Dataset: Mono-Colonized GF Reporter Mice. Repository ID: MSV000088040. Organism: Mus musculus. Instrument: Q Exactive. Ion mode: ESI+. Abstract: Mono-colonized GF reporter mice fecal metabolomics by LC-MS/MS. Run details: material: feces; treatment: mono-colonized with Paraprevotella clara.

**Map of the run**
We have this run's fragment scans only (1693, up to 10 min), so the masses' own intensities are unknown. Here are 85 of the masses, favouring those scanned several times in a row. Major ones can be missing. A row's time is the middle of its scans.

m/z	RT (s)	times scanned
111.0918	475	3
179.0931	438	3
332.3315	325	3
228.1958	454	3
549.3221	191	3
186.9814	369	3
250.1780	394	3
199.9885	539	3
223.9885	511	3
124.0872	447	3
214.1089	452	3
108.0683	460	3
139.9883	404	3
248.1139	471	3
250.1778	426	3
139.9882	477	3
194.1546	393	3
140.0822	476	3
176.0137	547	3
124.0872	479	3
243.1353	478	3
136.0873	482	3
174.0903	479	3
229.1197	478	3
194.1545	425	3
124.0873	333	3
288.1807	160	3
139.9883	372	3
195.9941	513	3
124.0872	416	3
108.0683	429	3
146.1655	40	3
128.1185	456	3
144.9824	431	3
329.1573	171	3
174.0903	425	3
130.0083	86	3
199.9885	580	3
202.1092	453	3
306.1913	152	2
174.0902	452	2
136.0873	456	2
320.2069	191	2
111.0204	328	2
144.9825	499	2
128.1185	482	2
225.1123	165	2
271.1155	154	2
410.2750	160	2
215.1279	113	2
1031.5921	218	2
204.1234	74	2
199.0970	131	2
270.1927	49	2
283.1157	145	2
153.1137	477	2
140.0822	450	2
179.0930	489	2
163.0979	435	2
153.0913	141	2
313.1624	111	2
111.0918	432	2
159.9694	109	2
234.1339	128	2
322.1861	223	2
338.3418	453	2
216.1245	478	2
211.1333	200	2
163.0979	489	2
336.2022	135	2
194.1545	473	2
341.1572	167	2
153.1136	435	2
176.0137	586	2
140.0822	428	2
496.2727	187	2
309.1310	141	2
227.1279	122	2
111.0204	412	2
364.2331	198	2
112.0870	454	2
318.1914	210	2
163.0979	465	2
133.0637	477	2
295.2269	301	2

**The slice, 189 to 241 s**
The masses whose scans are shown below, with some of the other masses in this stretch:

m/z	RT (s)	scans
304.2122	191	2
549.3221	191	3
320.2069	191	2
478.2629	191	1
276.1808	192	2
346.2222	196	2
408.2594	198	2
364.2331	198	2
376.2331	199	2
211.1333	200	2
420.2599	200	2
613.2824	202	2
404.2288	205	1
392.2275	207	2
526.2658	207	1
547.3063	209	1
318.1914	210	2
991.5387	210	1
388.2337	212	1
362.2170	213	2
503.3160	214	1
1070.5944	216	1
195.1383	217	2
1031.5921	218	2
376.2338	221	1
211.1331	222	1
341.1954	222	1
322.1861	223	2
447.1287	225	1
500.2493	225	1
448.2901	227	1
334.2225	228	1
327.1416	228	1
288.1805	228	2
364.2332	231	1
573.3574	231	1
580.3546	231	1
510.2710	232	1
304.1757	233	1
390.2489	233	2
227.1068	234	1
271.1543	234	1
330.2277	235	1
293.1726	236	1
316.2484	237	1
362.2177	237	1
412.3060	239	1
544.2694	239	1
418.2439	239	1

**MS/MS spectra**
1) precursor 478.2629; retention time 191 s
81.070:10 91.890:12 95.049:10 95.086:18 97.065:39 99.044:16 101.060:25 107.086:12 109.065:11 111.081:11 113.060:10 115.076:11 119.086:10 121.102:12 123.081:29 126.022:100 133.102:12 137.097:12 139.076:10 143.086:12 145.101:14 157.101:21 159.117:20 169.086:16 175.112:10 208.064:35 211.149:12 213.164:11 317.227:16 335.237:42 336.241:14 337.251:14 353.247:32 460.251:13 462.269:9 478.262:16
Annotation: Composition C26H40NO5S+; not identified further. Estimated probability 0.97. Likely class: Steroids and steroid derivatives.
Fragment ions: 81.070: C6H9+; 95.049: C6H7O+; 95.086: C7H11+; 97.065: C6H9O+; 99.044: C5H7O2+; 101.060: C5H9O2+; 107.086: C8H11+; 109.065: C7H9O+; 111.081: C7H11O+; 113.060: C6H9O2+; 115.076: C6H11O2+; 119.086: C9H11+; 121.102: C9H13+; 123.081: C8H11O+; 126.022: C2H8NO3S+; 133.102: C10H13+; 137.097: C9H13O+; 139.076: C8H11O2+; 143.086: C11H11+; 145.101: C11H13+; 157.101: C12H13+; 159.117: C12H15+; 169.086: C9H13O3+; 175.112: C12H15O+; 208.064: C7H14NO4S+; 211.149: C16H19+; 213.164: C16H21+; 317.227: C24H29+; 335.237: C24H31O+; 353.247: C24H33O2+; 460.251: C26H38NO4S+ loss of H2O; 478.262: C26H40NO5S+ precursor

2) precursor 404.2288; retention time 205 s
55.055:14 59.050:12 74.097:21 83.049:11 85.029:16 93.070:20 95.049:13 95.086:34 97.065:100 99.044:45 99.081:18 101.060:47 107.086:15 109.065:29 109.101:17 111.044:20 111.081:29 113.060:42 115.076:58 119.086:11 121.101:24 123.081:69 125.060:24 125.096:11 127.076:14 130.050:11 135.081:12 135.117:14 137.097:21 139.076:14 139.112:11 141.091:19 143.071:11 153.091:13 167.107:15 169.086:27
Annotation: Composition C19H34NO8+; not identified further. Estimated probability 0.92.
Fragment ions: 55.055: C4H7+; 59.050: C3H7O+; 83.049: C5H7O+; 85.029: C4H5O2+; 93.070: C7H9+; 95.049: C6H7O+; 95.086: C7H11+; 97.065: C6H9O+; 99.044: C5H7O2+; 99.081: C6H11O+; 101.060: C5H9O2+; 107.086: C8H11+; 109.065: C7H9O+; 109.101: C8H13+; 111.044: C6H7O2+; 111.081: C7H11O+; 113.060: C6H9O2+; 115.076: C6H11O2+; 119.086: C9H11+; 121.101: C9H13+; 123.081: C8H11O+; 125.060: C7H9O2+; 125.096: C8H13O+; 127.076: C7H11O2+; 135.081: C9H11O+; 135.117: C10H15+; 137.097: C9H13O+; 139.076: C8H11O2+; 139.112: C9H15O+; 141.091: C8H13O2+; 143.071: C7H11O3+; 153.091: C9H13O2+; 167.107: C10H15O2+; 169.086: C9H13O3+

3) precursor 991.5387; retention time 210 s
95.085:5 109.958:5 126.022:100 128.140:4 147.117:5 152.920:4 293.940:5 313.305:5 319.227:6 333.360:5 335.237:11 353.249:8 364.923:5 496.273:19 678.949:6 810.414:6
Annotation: Composition C52H83N2O12S2+; not identified further. Estimated probability 0.93. Likely class: Steroids and steroid derivatives. This ion alone may not settle the call.
Fragment ions: 95.085: C7H11+; 126.022: C2H8NO3S+; 147.117: C11H15+; 319.227: C20H31O3+; 496.273: C26H42NO6S+

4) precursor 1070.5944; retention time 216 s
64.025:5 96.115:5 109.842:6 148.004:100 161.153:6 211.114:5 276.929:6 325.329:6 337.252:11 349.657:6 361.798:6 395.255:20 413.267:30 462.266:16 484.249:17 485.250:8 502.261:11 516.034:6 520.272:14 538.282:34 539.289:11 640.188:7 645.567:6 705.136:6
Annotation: Ion formula probably C52H93N3NaO14S2+. This ion alone may not settle the call. Estimated probability 0.70.
Fragment ions: 161.153: C9H21O2+; 211.114: C10H20NaOS+; 276.929: C2H6NaO10S2+

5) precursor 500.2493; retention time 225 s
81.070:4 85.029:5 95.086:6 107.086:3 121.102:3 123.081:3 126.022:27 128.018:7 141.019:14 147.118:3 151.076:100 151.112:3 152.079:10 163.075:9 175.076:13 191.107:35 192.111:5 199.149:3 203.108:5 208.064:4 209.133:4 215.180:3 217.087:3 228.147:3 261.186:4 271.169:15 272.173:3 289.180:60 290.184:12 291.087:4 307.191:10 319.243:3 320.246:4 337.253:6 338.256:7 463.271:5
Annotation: C24H38NO10+; most likely C24H34O10 as [M+NH4]+. No structure assigned. Estimated probability 0.70.
Fragment ions: 81.070: C6H9+; 85.029: C4H5O2+; 95.086: C7H11+; 141.019: C6H5O4+; 151.076: C9H11O2+; 163.075: C10H11O2+; 175.076: C11H11O2+; 191.107: C12H15O2+; 203.108: C13H15O2+; 209.133: C16H17+; 271.169: C18H23O2+; 289.180: C18H25O3+; 307.191: C18H27O4+

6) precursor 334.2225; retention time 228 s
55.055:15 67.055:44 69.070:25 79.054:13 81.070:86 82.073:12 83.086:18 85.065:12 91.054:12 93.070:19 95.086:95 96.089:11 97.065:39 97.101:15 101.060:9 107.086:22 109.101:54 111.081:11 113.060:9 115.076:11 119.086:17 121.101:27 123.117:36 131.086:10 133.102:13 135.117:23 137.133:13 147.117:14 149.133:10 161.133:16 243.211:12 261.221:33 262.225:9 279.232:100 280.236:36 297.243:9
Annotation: C16H32NO6+; most likely C16H28O6 as [M+NH4]+. No structure assigned. This scan alone may not settle the call. Estimated probability 0.89.
Fragment ions: 55.055: C4H7+; 67.055: C5H7+; 69.070: C5H9+; 79.054: C6H7+; 81.070: C6H9+; 83.086: C6H11+; 85.065: C5H9O+; 91.054: C7H7+; 93.070: C7H9+; 95.086: C7H11+; 97.065: C6H9O+; 97.101: C7H13+; 101.060: C5H9O2+; 107.086: C8H11+; 109.101: C8H13+; 111.081: C7H11O+; 113.060: C6H9O2+; 115.076: C6H11O2+; 119.086: C9H11+; 121.101: C9H13+; 123.117: C9H15+; 131.086: C10H11+; 133.102: C10H13+; 135.117: C10H15+; 137.133: C10H17+; 147.117: C11H15+; 149.133: C11H17+; 161.133: C12H17+

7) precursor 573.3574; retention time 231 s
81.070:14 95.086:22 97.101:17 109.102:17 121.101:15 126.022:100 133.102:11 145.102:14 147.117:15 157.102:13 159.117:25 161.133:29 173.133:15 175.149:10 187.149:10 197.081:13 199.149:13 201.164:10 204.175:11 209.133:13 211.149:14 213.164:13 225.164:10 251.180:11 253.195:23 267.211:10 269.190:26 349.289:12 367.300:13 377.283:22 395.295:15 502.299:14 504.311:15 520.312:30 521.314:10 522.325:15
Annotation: C29H53N2O7S+; most likely C29H49NO7S as [M+NH4]+. No structure assigned. Estimated probability 0.86. Likely class: Steroids and steroid derivatives.
Fragment ions: 81.070: C6H9+; 95.086: C7H11+; 97.101: C7H13+; 109.102: C8H13+; 121.101: C9H13+; 126.022: C2H8NO3S+; 133.102: C10H13+; 145.102: C11H13+; 147.117: C11H15+; 157.102: C12H13+; 159.117: C12H15+; 161.133: C12H17+; 173.133: C13H17+; 175.149: C13H19+; 187.149: C14H19+; 197.081: C10H13O4+; 199.149: C15H19+; 201.164: C15H21+; 204.175: C14H22N+; 211.149: C16H19+; 213.164: C16H21+; 225.164: C17H21+; 253.195: C19H25+; 267.211: C20H27+; 269.190: C19H25O+; 367.300: C26H39O+; 502.299: C29H44NO4S+; 520.312: C29H46NO5S+ loss of 2 H2O + NH3

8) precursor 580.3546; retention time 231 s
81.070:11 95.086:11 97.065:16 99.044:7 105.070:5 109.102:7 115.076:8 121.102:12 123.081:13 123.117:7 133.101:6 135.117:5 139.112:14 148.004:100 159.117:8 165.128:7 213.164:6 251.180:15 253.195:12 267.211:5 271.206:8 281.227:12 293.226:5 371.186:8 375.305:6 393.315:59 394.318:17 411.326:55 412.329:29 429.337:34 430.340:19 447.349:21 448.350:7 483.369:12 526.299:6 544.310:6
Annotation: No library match. No confident formula. Small ions: 165.128 C11H17O+, 159.117 C12H15+, 139.112 C9H15O+, 135.117 C10H15+, 133.101 C10H13+, 123.117 C9H15+, 123.081 C8H11O+, 121.102 C9H13+, 115.076 C6H11O2+, 109.102 C8H13+, 105.070 C8H9+, 99.044 C5H7O2+, 97.065 C6H9O+, 95.086 C7H11+, 81.070 C6H9+.

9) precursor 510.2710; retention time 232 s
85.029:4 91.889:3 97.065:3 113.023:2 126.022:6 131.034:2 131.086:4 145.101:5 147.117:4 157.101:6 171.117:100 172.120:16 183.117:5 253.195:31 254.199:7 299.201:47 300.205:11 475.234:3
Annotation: Ion formula probably C26H40NO9+. Estimated probability 0.58.
Fragment ions: 131.086: C10H11+; 145.101: C11H13+; 147.117: C11H15+; 157.101: C12H13+; 171.117: C13H15+; 183.117: C14H15+; 253.195: C19H25+; 299.201: C20H27O2+

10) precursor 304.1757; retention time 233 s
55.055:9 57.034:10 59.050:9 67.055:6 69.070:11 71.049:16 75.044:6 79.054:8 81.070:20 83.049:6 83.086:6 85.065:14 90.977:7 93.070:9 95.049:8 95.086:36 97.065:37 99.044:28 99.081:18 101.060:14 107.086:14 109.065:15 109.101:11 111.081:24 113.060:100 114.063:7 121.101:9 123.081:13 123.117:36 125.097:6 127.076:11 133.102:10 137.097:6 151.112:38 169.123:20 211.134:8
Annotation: Ion formula probably C14H26NO6+. Estimated probability 0.82.
Fragment ions: 55.055: C4H7+; 57.034: C3H5O+; 59.050: C3H7O+; 67.055: C5H7+; 69.070: C5H9+; 71.049: C4H7O+; 75.044: C3H7O2+; 79.054: C6H7+; 81.070: C6H9+; 83.049: C5H7O+; 83.086: C6H11+; 85.065: C5H9O+; 93.070: C7H9+; 95.049: C6H7O+; 95.086: C7H11+; 97.065: C6H9O+; 99.044: C5H7O2+; 99.081: C6H11O+; 101.060: C5H9O2+; 107.086: C8H11+; 109.065: C7H9O+; 109.101: C8H13+; 111.081: C7H11O+; 113.060: C6H9O2+; 121.101: C9H13+; 123.081: C8H11O+; 123.117: C9H15+; 125.097: C8H13O+; 127.076: C7H11O2+; 133.102: C10H13+; 137.097: C9H13O+; 151.112: C10H15O+; 169.123: C10H17O2+; 211.134: C12H19O3+ loss of C2H7NO3

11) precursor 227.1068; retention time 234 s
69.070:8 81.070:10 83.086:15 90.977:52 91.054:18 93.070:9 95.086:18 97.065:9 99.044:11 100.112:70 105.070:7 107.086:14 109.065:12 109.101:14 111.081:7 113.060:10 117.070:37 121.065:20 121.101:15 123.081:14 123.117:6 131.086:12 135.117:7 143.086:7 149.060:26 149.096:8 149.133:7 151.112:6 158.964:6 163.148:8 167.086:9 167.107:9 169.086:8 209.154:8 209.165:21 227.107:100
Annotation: C15H15O2+; most likely C15H14O2 as [M+H]+. No structure assigned. Estimated probability 0.70.
Chance of each structure for C15H14O2 [M+H]+: 0.47 Pinosylvin methyl ether, COc1cc(O)cc(C=Cc2ccccc2)c1; 0.53 other
Fragment ions: 69.070: C5H9+; 81.070: C6H9+; 91.054: C7H7+; 93.070: C7H9+; 95.086: C7H11+; 97.065: C6H9O+; 99.044: C5H7O2+; 105.070: C8H9+; 107.086: C8H11+; 109.065: C7H9O+; 111.081: C7H11O+; 113.060: C6H9O2+; 117.070: C9H9+; 121.065: C8H9O+; 123.081: C8H11O+; 131.086: C10H11+ loss of C5H4O2; 143.086: C11H11+ loss of C4H4O2; 149.060: C9H9O2+ loss of C6H6; 167.086: C13H11+ loss of C2H4O2; 227.107: C15H15O2+ precursor

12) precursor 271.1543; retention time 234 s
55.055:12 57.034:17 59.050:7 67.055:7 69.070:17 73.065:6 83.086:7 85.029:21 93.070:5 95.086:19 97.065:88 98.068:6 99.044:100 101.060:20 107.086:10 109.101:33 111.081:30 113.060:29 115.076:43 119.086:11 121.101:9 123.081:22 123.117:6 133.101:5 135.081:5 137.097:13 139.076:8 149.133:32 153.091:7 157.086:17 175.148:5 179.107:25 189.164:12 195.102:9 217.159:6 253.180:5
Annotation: C14H23O5+; most likely C14H22O5 as [M+H]+. No structure assigned. Estimated probability 0.84.
Fragment ions: 55.055: C4H7+; 57.034: C3H5O+; 59.050: C3H7O+; 67.055: C5H7+; 69.070: C5H9+; 73.065: C4H9O+; 83.086: C6H11+; 85.029: C4H5O2+; 93.070: C7H9+; 95.086: C7H11+; 97.065: C6H9O+; 99.044: C5H7O2+; 101.060: C5H9O2+; 107.086: C8H11+; 109.101: C8H13+; 111.081: C7H11O+; 113.060: C6H9O2+; 115.076: C6H11O2+; 119.086: C9H11+; 121.101: C9H13+; 123.081: C8H11O+; 123.117: C9H15+; 133.101: C10H13+; 135.081: C9H11O+; 137.097: C9H13O+; 139.076: C8H11O2+; 149.133: C11H17+; 153.091: C9H13O2+; 157.086: C8H13O3+; 175.148: C13H19+ loss of CH4O5; 179.107: C11H15O2+ loss of C3H8O3; 195.102: C11H15O3+ loss of C3H8O2

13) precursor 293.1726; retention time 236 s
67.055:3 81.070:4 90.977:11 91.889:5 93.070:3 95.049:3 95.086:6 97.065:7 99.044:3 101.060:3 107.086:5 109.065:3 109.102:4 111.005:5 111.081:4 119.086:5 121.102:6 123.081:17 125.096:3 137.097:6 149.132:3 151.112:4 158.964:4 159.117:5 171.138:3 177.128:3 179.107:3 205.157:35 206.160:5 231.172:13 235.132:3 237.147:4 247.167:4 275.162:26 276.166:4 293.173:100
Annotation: C15H26NaO4+; most likely C15H26O4 as [M+Na]+. No structure assigned. Estimated probability 0.85.
Fragment ions: 67.055: C5H7+; 81.070: C6H9+; 93.070: C7H9+; 95.049: C6H7O+; 95.086: C7H11+; 97.065: C6H9O+; 99.044: C5H7O2+; 101.060: C5H9O2+; 107.086: C8H11+; 109.065: C7H9O+; 109.102: C8H13+; 111.005: C3H4NaO3+; 111.081: C7H11O+; 119.086: C9H11+; 121.102: C9H13+; 123.081: C8H11O+; 125.096: C8H13O+; 137.097: C9H13O+; 149.132: C11H17+; 151.112: C10H15O+; 159.117: C12H15+; 171.138: C10H19O2+; 177.128: C12H17O+; 179.107: C11H15O2+; 205.157: C12H22NaO+ loss of C3H4O3; 231.172: C14H24NaO+ loss of CH2O3; 235.132: C12H20NaO3+ loss of C3H6O; 237.147: C12H22NaO3+ loss of C3H4O; 247.167: C14H24NaO2+ loss of CH2O2; 275.162: C15H24NaO3+ loss of H2O; 293.173: C15H26NaO4+ precursor

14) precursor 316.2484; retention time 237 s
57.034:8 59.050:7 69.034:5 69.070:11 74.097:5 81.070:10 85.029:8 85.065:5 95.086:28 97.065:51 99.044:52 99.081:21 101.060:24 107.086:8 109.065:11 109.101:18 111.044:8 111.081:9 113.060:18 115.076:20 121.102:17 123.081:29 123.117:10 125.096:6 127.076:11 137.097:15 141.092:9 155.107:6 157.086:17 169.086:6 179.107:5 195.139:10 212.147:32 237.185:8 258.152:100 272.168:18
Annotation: C17H34NO4+; most likely C17H30O4 as [M+NH4]+. No structure assigned. Estimated probability 0.77.
Fragment ions: 57.034: C3H5O+; 59.050: C3H7O+; 69.034: C4H5O+; 69.070: C5H9+; 81.070: C6H9+; 85.029: C4H5O2+; 85.065: C5H9O+; 95.086: C7H11+; 97.065: C6H9O+; 99.044: C5H7O2+; 99.081: C6H11O+; 101.060: C5H9O2+; 107.086: C8H11+; 109.065: C7H9O+; 109.101: C8H13+; 111.044: C6H7O2+; 111.081: C7H11O+; 113.060: C6H9O2+; 115.076: C6H11O2+; 121.102: C9H13+; 123.081: C8H11O+; 123.117: C9H15+; 125.096: C8H13O+; 127.076: C7H11O2+; 137.097: C9H13O+; 141.092: C8H13O2+; 155.107: C9H15O2+; 157.086: C8H13O3+; 169.086: C9H13O3+; 237.185: C15H25O2+

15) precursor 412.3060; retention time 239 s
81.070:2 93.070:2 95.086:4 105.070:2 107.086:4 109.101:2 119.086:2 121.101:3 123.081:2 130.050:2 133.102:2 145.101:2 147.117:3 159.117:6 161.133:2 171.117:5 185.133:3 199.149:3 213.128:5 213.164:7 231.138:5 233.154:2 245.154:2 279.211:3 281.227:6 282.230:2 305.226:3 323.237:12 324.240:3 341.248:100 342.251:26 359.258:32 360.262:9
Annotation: Tentatively Norcholic acid, CC(CC(=O)O)C1CCC2C3C(O)CC4CC(O)CCC4(C)C3CC(O)C12C (C23H38O5, [M+NH4]+). Estimated probability 0.53. Likely class: Steroids and steroid derivatives.
Chance of each structure for C23H38O5 [M+NH4]+: 0.53 Norcholic acid, CC(CC(=O)O)C1CCC2C3C(O)CC4CC(O)CCC4(C)C3CC(O)C12C; 0.08 CC(CCC(=O)O)C1CCC2C1C(O)CC1C2C(O)CC2CC(O)CCC21C; 0.05 CC(CCC(=O)O)C1CCC2C3C(O)CC4CC(O)CCC4C3CC(O)C12C; 0.04 Noravicholic acid, CC(CC(=O)O)C1C(O)CC2C3C(O)CC4CC(O)CCC4(C)C3CCC21C; 0.04 CC(CCC(=O)O)C1C(O)CC2C1CCC1C2C(O)CC2CC(O)CCC21C; 0.26 other
Fragment ions: 159.117: C12H15+; 171.117: C13H15+; 213.128: C15H17O+; 213.164: C16H21+; 281.227: C21H29+; 323.237: C23H31O+; 341.248: C23H33O2+; 359.258: C23H35O3+ loss of 2 H2O + NH3

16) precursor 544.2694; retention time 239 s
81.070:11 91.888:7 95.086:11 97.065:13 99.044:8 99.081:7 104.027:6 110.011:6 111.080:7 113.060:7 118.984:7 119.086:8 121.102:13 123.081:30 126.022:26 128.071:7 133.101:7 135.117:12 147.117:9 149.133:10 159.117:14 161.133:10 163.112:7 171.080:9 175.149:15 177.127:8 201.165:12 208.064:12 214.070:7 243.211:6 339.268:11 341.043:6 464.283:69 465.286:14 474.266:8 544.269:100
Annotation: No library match. No confident formula. Small ions: 161.133 C12H17+, 159.117 C12H15+, 149.133 C11H17+, 147.117 C11H15+, 135.117 C10H15+, 133.101 C10H13+, 128.071 C6H10NO2+, 123.081 C8H11O+, 121.102 C9H13+, 119.086 C9H11+, 113.060 C6H9O2+, 99.081 C6H11O+, 99.044 C5H7O2+, 97.065 C6H9O+, 95.086 C7H11+, 81.070 C6H9+.

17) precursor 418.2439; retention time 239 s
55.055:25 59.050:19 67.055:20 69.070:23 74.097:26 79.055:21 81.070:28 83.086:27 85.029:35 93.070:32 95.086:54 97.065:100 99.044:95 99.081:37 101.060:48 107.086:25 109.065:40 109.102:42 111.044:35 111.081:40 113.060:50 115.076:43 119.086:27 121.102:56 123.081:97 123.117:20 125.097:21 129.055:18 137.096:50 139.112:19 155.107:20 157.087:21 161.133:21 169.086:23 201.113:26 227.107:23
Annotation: Ion formula probably C20H36NO8+. Estimated probability 0.80.
Fragment ions: 55.055: C4H7+; 59.050: C3H7O+; 67.055: C5H7+; 69.070: C5H9+; 79.055: C6H7+; 81.070: C6H9+; 83.086: C6H11+; 85.029: C4H5O2+; 93.070: C7H9+; 95.086: C7H11+; 97.065: C6H9O+; 99.044: C5H7O2+; 99.081: C6H11O+; 101.060: C5H9O2+; 107.086: C8H11+; 109.065: C7H9O+; 109.102: C8H13+; 111.044: C6H7O2+; 111.081: C7H11O+; 113.060: C6H9O2+; 115.076: C6H11O2+; 119.086: C9H11+; 121.102: C9H13+; 123.081: C8H11O+; 123.117: C9H15+; 125.097: C8H13O+; 129.055: C6H9O3+; 137.096: C9H13O+; 139.112: C9H15O+; 155.107: C9H15O2+; 157.087: C8H13O3+; 161.133: C12H17+; 169.086: C9H13O3+; 201.113: C10H17O4+; 227.107: C15H15O2+

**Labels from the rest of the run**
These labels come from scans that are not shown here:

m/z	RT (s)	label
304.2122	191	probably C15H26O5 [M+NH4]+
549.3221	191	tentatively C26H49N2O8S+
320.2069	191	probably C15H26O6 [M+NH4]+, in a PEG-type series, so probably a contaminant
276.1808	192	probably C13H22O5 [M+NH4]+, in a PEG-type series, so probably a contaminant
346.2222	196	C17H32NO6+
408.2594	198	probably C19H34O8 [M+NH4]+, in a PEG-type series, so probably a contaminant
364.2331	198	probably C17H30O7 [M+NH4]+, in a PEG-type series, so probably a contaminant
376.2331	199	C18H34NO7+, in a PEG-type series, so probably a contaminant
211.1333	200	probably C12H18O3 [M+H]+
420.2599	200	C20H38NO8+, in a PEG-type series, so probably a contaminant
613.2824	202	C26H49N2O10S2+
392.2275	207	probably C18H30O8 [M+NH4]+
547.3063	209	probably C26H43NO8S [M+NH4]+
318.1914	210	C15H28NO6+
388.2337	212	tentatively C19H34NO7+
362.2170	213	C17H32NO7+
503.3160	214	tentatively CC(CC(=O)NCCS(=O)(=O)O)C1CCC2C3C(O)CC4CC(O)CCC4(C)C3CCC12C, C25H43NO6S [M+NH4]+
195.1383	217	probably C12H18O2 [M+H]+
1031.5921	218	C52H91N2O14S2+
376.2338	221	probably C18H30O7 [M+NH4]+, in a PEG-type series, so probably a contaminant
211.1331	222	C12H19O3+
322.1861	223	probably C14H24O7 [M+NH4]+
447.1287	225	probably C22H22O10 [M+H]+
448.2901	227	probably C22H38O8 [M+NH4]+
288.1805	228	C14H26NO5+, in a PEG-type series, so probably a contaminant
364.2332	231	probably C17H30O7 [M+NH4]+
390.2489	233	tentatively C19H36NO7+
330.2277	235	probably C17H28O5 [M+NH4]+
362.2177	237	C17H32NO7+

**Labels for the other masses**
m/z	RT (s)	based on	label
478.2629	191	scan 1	C26H40NO5S+
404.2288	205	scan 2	C19H34NO8+
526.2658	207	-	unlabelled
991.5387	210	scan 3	probably C52H83N2O12S2+
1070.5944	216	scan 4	tentatively C52H93N3NaO14S2+
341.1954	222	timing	probably [M+H-H2O]+ of the molecule that gives 376.2338 (C18H30O7), in a PEG-type series, so probably a contaminant
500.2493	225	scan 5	probably C24H34O10 [M+NH4]+
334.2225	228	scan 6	probably C16H28O6 [M+NH4]+
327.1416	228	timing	probably [M+Na]+ of the molecule that gives 322.1861 (C14H24O7)
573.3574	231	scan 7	probably C29H49NO7S [M+NH4]+
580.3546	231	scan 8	unlabelled
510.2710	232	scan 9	tentatively C26H40NO9+
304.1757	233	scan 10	tentatively C14H26NO6+
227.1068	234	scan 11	probably C15H14O2 [M+H]+
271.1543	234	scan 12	probably C14H22O5 [M+H]+
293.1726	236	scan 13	probably C15H26O4 [M+Na]+
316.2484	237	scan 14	probably C17H30O4 [M+NH4]+
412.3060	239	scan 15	tentatively Norcholic acid, C23H38O5 [M+NH4]+
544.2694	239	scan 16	unlabelled
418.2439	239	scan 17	tentatively C20H36NO8+

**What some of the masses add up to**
- At 221 s, 2 masses probably come from one molecule, C18H30O7, in a PEG-type series, so probably a contaminant: 376.2338 [M+NH4]+ and 341.1954 [M+H-H2O]+.
- At 223 s, 2 masses probably come from one molecule, C14H24O7: 322.1861 [M+NH4]+ and 327.1416 [M+Na]+.